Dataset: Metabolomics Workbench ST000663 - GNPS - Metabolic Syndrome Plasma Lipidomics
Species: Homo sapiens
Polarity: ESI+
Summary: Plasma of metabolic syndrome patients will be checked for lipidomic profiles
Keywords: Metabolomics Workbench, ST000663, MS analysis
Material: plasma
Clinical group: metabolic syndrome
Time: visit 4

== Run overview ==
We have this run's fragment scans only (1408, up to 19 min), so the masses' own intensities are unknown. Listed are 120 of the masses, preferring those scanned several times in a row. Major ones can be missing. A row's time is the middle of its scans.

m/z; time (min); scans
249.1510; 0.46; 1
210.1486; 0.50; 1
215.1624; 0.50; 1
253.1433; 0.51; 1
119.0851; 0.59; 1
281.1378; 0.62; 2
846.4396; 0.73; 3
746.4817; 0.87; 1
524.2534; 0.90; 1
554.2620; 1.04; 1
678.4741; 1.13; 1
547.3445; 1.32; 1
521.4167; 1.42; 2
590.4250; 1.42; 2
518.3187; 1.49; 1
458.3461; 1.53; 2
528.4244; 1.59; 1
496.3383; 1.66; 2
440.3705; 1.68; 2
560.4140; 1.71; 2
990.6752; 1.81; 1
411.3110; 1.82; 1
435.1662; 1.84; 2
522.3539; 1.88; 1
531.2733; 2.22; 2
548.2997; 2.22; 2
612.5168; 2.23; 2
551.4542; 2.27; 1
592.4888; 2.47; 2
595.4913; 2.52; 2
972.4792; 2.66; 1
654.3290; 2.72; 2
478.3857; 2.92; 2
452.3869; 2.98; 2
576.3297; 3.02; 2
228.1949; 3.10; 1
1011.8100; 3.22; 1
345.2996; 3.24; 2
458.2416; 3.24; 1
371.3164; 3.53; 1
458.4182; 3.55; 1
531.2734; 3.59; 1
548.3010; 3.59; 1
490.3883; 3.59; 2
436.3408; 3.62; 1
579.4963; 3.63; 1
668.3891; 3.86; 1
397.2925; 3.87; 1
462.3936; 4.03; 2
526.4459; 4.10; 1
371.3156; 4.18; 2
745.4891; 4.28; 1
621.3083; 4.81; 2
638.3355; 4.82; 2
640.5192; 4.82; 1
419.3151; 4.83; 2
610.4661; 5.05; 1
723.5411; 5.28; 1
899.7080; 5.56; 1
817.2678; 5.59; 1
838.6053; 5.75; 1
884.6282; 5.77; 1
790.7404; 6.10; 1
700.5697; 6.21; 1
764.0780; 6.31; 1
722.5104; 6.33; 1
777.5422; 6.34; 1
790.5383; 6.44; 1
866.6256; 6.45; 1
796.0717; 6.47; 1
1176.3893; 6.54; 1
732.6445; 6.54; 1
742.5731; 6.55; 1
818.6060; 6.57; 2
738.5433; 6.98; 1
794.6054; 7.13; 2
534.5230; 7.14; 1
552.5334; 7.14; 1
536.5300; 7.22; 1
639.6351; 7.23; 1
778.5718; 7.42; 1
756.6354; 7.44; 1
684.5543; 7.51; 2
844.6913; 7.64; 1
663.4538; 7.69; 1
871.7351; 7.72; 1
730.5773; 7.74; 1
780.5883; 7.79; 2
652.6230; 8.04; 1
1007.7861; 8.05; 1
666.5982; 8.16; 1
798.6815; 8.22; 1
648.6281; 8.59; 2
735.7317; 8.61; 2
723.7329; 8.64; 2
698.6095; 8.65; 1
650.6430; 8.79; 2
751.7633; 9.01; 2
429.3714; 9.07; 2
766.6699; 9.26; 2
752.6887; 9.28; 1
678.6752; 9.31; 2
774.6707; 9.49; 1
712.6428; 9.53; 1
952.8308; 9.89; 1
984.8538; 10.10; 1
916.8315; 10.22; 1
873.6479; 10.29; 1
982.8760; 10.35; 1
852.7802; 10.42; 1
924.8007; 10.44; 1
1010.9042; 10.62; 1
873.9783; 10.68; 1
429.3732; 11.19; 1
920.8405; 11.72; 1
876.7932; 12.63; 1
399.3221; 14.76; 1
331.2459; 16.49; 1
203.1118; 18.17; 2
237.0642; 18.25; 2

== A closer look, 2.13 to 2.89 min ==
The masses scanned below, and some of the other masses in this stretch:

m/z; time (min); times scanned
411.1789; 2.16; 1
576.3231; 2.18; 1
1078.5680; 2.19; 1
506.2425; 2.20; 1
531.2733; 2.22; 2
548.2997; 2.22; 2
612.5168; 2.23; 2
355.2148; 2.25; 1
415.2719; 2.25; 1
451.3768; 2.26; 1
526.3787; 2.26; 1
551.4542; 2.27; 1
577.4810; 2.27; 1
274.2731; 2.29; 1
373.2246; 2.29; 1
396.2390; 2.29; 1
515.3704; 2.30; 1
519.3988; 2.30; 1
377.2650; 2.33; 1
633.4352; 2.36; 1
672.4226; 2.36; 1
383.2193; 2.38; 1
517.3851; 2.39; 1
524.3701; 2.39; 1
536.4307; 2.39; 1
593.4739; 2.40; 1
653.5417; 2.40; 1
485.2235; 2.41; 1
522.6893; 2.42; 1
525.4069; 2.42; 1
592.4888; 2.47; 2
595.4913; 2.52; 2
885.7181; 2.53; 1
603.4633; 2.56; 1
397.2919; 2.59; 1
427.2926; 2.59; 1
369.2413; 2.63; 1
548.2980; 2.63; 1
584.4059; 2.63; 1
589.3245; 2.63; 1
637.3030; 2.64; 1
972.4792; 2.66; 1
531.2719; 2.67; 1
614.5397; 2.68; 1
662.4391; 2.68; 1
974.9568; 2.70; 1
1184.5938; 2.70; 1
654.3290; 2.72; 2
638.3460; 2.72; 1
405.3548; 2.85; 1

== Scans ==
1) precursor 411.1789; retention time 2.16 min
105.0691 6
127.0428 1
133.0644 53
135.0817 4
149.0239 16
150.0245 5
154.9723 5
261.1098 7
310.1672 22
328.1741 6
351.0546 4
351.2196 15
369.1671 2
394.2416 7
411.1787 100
Tentative composition C24H27O6+. (p = 0.59).
Peaks: 105.0691 C8H9+ | 133.0644 C9H9O+ | 135.0817 C9H11O+ | 149.0239 C8H5O3+ | 411.1787 precursor

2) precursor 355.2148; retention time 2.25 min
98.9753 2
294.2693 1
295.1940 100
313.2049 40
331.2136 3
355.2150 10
Losses from the precursor: C2H2O to 313.2049, C2H4O2 to 295.1940. No confident formula. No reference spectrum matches.

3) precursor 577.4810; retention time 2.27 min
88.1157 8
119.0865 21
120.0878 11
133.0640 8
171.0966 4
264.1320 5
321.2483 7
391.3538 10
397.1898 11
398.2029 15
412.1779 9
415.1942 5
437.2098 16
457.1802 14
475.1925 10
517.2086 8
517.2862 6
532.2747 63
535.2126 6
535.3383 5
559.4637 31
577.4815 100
Tentative composition C36H65O5+. A better scan would help confirm this.

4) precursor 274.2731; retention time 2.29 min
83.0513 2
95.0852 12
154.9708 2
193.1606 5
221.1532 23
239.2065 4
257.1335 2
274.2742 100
The ion is C16H36NO2+. A better scan would help confirm this.

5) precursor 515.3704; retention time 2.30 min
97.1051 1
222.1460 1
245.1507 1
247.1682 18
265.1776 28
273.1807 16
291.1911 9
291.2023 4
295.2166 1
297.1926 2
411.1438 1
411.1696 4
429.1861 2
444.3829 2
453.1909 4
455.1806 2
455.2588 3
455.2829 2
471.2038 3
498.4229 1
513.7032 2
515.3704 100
Tentative composition C30H52NaO5+. A better scan would help confirm this. (p = 0.73).
Peaks: 265.1776 C14H26NaO3+ | 273.1807 C16H26NaO2+ | 291.1911 C16H28NaO3+ | 515.3704 precursor

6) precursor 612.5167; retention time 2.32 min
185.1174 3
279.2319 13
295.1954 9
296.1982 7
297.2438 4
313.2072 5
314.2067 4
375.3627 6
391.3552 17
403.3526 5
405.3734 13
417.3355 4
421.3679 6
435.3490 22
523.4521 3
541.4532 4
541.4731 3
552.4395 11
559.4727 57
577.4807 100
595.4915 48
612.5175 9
C36H70NO6+; most likely C36H66O6 as [M+NH4]+. No structure assigned. (p = 0.85).
Peaks: 279.2319 C18H31O2+ | 297.2438 C18H33O3+ | 375.3627 C26H47O+ | 391.3552 C26H47O2+ | 405.3734 C27H49O2+ | 421.3679 C27H49O3+ (C9H21NO3 lost) | 552.4395 C33H60O6+• | 559.4727 C36H63O4+ (2 H2O + NH3 lost) | 577.4807 C36H65O5+ (H2O + NH3 lost) | 595.4915 C36H67O6+ (NH3 lost) | 612.5175 precursor

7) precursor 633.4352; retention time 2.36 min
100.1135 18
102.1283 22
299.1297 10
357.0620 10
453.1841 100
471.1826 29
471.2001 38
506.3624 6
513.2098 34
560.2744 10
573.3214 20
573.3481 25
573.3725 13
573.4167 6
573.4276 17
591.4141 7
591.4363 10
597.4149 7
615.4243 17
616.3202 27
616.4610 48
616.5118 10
Losses from the precursor: H2O to 615.4243. Small ions: 102.1283 C6H16N+. No confident formula. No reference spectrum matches.

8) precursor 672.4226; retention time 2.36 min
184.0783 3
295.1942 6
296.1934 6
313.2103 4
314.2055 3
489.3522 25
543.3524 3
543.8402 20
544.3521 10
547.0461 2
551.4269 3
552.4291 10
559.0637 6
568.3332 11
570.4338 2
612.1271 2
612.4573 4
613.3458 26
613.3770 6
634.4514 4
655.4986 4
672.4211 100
Tentative composition C33H64NNaO9P+. A better scan would help confirm this. (p = 0.71).
Peaks: 295.1942 C20H25NO+• | 551.4269 C31H60NaO6+ (C2H4NO3P lost) | 552.4291 C32H58NO6+ | 613.3458 C30H55NaO9P+ (C3H9N lost) | 672.4211 precursor

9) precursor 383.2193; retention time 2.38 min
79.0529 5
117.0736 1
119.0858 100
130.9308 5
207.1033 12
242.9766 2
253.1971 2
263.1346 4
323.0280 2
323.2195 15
Tentative composition C24H31O4+. A better scan would help confirm this. (p = 0.88).
Peaks: 119.0858 C9H11+ | 207.1033 C12H15O3+ (C12H16O lost)

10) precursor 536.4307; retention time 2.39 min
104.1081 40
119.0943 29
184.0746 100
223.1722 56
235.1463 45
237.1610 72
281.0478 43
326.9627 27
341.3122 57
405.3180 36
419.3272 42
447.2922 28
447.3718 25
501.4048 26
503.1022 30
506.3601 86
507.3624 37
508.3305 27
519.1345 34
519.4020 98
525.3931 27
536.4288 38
Small ions: 104.1081 C5H14NO+. Commonly read as 104.1081 (choline), though other structures fit. No confident formula. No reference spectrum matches.

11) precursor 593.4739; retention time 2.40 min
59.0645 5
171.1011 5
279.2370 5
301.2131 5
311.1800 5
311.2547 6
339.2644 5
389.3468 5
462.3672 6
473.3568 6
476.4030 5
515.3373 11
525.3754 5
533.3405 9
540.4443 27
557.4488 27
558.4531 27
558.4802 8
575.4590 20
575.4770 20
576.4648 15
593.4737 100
Tentative composition C36H65O6+. A better scan would help confirm this.

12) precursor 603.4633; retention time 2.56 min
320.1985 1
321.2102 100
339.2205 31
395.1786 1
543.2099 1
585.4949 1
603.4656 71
Ranked ion formulas (unconfirmed): C34H67O6S+, score 0.22. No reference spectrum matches.

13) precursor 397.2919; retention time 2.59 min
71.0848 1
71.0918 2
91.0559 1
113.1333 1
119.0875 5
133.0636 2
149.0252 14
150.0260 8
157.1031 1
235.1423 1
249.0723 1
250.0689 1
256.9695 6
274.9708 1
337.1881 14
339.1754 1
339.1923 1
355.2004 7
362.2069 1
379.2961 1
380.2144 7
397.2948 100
The ion is C21H42NaO5+. This ion alone may not settle the call.

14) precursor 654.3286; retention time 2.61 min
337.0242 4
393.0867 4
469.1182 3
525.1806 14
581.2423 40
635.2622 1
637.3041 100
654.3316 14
Tentatively CC(C)(C)c1ccc(OP2(=O)OCC3(CO2)COP(=O)(Oc2ccc(C(C)(C)C)cc2C(C)(C)C)OC3)c(C(C)(C)C)c1 (C33H50O8P2, [M+NH4]+). (p = 0.63).
Ranked candidates for C33H50O8P2 [M+NH4]+: CC(C)(C)c1ccc(OP2(=O)OCC3(CO2)COP(=O)(Oc2ccc(C(C)(C)C)cc2C(C)(C)C)OC3)c(C(C)(C)C)c1, p=63% | none of these, p=37%
Peaks: 393.0867 C15H23O8P2+ | 525.1806 C25H35O8P2+ (C8H19N lost) | 581.2423 C29H43O8P2+ (C4H11N lost) | 637.3041 C33H51O8P2+ (NH3 lost) | 654.3316 precursor

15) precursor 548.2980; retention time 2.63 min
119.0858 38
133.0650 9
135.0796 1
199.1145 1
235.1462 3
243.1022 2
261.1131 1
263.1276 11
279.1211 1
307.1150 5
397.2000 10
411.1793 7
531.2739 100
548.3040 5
C33H42NO6+; most likely C33H38O6 as [M+NH4]+. No structure assigned. (p = 0.90).
Peaks: 119.0858 C9H11+ | 133.0650 C9H9O+ | 263.1276 C15H19O4+ | 397.2000 C24H29O5+ (C9H13NO lost) | 411.1793 C24H27O6+ (C9H15N lost) | 531.2739 C33H39O6+ (NH3 lost) | 548.3040 precursor

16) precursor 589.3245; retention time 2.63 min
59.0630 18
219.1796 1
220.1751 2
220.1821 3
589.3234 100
Tentative composition C35H45N2O6+. This ion alone may not settle the call.

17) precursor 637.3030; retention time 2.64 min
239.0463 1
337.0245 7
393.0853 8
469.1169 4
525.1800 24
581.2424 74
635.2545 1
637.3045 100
Tentative composition C33H51O8P2+. This ion alone may not settle the call. (p = 0.76).
Peaks: 393.0853 C15H23O8P2+ | 469.1169 C21H27O8P2+ (C12H24 lost) | 525.1800 C25H35O8P2+ (C8H16 lost) | 581.2424 C29H43O8P2+ (C4H8 lost) | 637.3045 precursor

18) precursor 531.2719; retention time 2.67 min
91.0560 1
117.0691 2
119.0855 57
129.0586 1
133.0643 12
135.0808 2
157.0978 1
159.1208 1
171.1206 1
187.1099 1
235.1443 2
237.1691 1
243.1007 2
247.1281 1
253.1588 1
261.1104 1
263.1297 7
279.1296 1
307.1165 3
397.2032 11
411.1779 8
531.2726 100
Elutes with scan 15, and together they fit one molecule, C33H38O6, as [M+NH4]+ there and [M+H]+ here. So this ion is probably C33H39O6+.
Peaks: 119.0855 C9H11+ | 133.0643 C9H9O+ | 263.1297 C15H19O4+ | 307.1165 C16H19O6+ | 397.2032 C24H29O5+ (C9H10O lost) | 411.1779 C24H27O6+ (C9H12 lost) | 531.2726 precursor

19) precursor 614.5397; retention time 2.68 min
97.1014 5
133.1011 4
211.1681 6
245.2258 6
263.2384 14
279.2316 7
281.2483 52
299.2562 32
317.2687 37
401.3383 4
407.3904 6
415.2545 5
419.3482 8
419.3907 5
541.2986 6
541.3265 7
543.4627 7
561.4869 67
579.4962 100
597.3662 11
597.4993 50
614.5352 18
C36H72NO6+; most likely C36H68O6 as [M+NH4]+. No structure assigned. (p = 0.86).
Peaks: 97.1014 C7H13+ | 133.1011 C10H13+ | 211.1681 C13H23O2+ | 245.2258 C18H29+ | 263.2384 C18H31O+ | 279.2316 C18H31O2+ | 281.2483 C18H33O2+ | 299.2562 C18H35O3+ | 317.2687 C18H37O4+ | 407.3904 C27H51O2+ | 543.4627 C32H63O6+ (C4H9N lost) | 561.4869 C36H65O4+ (2 H2O + NH3 lost) | 579.4962 C36H67O5+ (H2O + NH3 lost) | 614.5352 precursor

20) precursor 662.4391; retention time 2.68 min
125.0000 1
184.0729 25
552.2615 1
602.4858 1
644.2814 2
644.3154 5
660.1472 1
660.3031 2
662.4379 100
Tentative composition C34H65NO9P+. (p = 0.62).
Peaks: 125.0000 C2H6O4P+ | 184.0729 C5H15NO4P+ | 662.4379 precursor

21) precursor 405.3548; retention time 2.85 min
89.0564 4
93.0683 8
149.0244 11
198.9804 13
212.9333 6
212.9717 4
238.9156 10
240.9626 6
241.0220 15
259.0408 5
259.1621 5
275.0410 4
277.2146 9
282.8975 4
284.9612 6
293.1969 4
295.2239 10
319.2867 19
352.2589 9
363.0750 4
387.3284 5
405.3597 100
Tentative composition C23H49O5+. This ion alone may not settle the call.

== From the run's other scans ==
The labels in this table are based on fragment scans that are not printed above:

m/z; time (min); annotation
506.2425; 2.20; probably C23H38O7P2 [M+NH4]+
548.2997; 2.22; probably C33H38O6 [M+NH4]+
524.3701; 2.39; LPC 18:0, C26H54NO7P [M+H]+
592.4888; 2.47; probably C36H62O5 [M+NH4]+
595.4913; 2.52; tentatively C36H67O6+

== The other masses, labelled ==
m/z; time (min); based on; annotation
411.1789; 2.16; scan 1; tentatively C24H27O6+
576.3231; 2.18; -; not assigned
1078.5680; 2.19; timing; probably [2M+NH4]+ of the molecule that gives 548.2997 (C33H38O6)
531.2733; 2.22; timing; probably [M+H]+ of the molecule that gives 548.2997 (C33H38O6)
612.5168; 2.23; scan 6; probably C36H66O6 [M+NH4]+
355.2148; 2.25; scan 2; not assigned
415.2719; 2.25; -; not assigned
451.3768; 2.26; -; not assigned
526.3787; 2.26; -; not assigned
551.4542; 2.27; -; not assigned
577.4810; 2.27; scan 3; tentatively C36H65O5+
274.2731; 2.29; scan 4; probably C16H36NO2+
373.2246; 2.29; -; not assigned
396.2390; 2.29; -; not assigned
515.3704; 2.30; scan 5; tentatively C30H52NaO5+
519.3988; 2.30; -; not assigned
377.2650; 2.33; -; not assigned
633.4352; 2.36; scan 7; not assigned
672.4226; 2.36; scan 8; tentatively C33H64NNaO9P+
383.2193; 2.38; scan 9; tentatively C24H31O4+
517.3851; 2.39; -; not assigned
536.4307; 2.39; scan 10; not assigned
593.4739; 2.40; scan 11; tentatively C36H65O6+
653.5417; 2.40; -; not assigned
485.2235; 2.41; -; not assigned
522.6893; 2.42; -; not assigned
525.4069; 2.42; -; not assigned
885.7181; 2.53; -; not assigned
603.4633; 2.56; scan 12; not assigned
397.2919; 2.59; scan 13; probably C21H42NaO5+
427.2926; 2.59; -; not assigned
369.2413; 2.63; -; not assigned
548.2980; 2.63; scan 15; probably C33H38O6 [M+NH4]+
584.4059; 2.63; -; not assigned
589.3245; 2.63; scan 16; tentatively C35H45N2O6+
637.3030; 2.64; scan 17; tentatively C33H51O8P2+
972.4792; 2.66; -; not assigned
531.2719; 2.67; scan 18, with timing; probably [M+H]+ of the molecule that gives 548.2980 (C33H38O6)
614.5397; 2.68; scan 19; probably C36H68O6 [M+NH4]+
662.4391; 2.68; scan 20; tentatively C34H65NO9P+
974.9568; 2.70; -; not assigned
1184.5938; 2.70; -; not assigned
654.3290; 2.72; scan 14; tentatively CC(C)(C)c1ccc(OP2(=O)OCC3(CO2)COP(=O)(Oc2ccc(C(C)(C)C)cc2C(C)(C)C)OC3)c(C(C)(C)C)c1, C33H50O8P2 [M+NH4]+, usually a lab contaminant
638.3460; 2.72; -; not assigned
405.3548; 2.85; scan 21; tentatively C23H49O5+

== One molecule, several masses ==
- At 2.22 min, 3 masses probably come from one molecule, C33H38O6: 548.2997 [M+NH4]+, 531.2733 [M+H]+ and 1078.5680 [2M+NH4]+.
- At 2.63 min, 2 masses probably come from one molecule, C33H38O6: 548.2980 [M+NH4]+ and 531.2719 [M+H]+.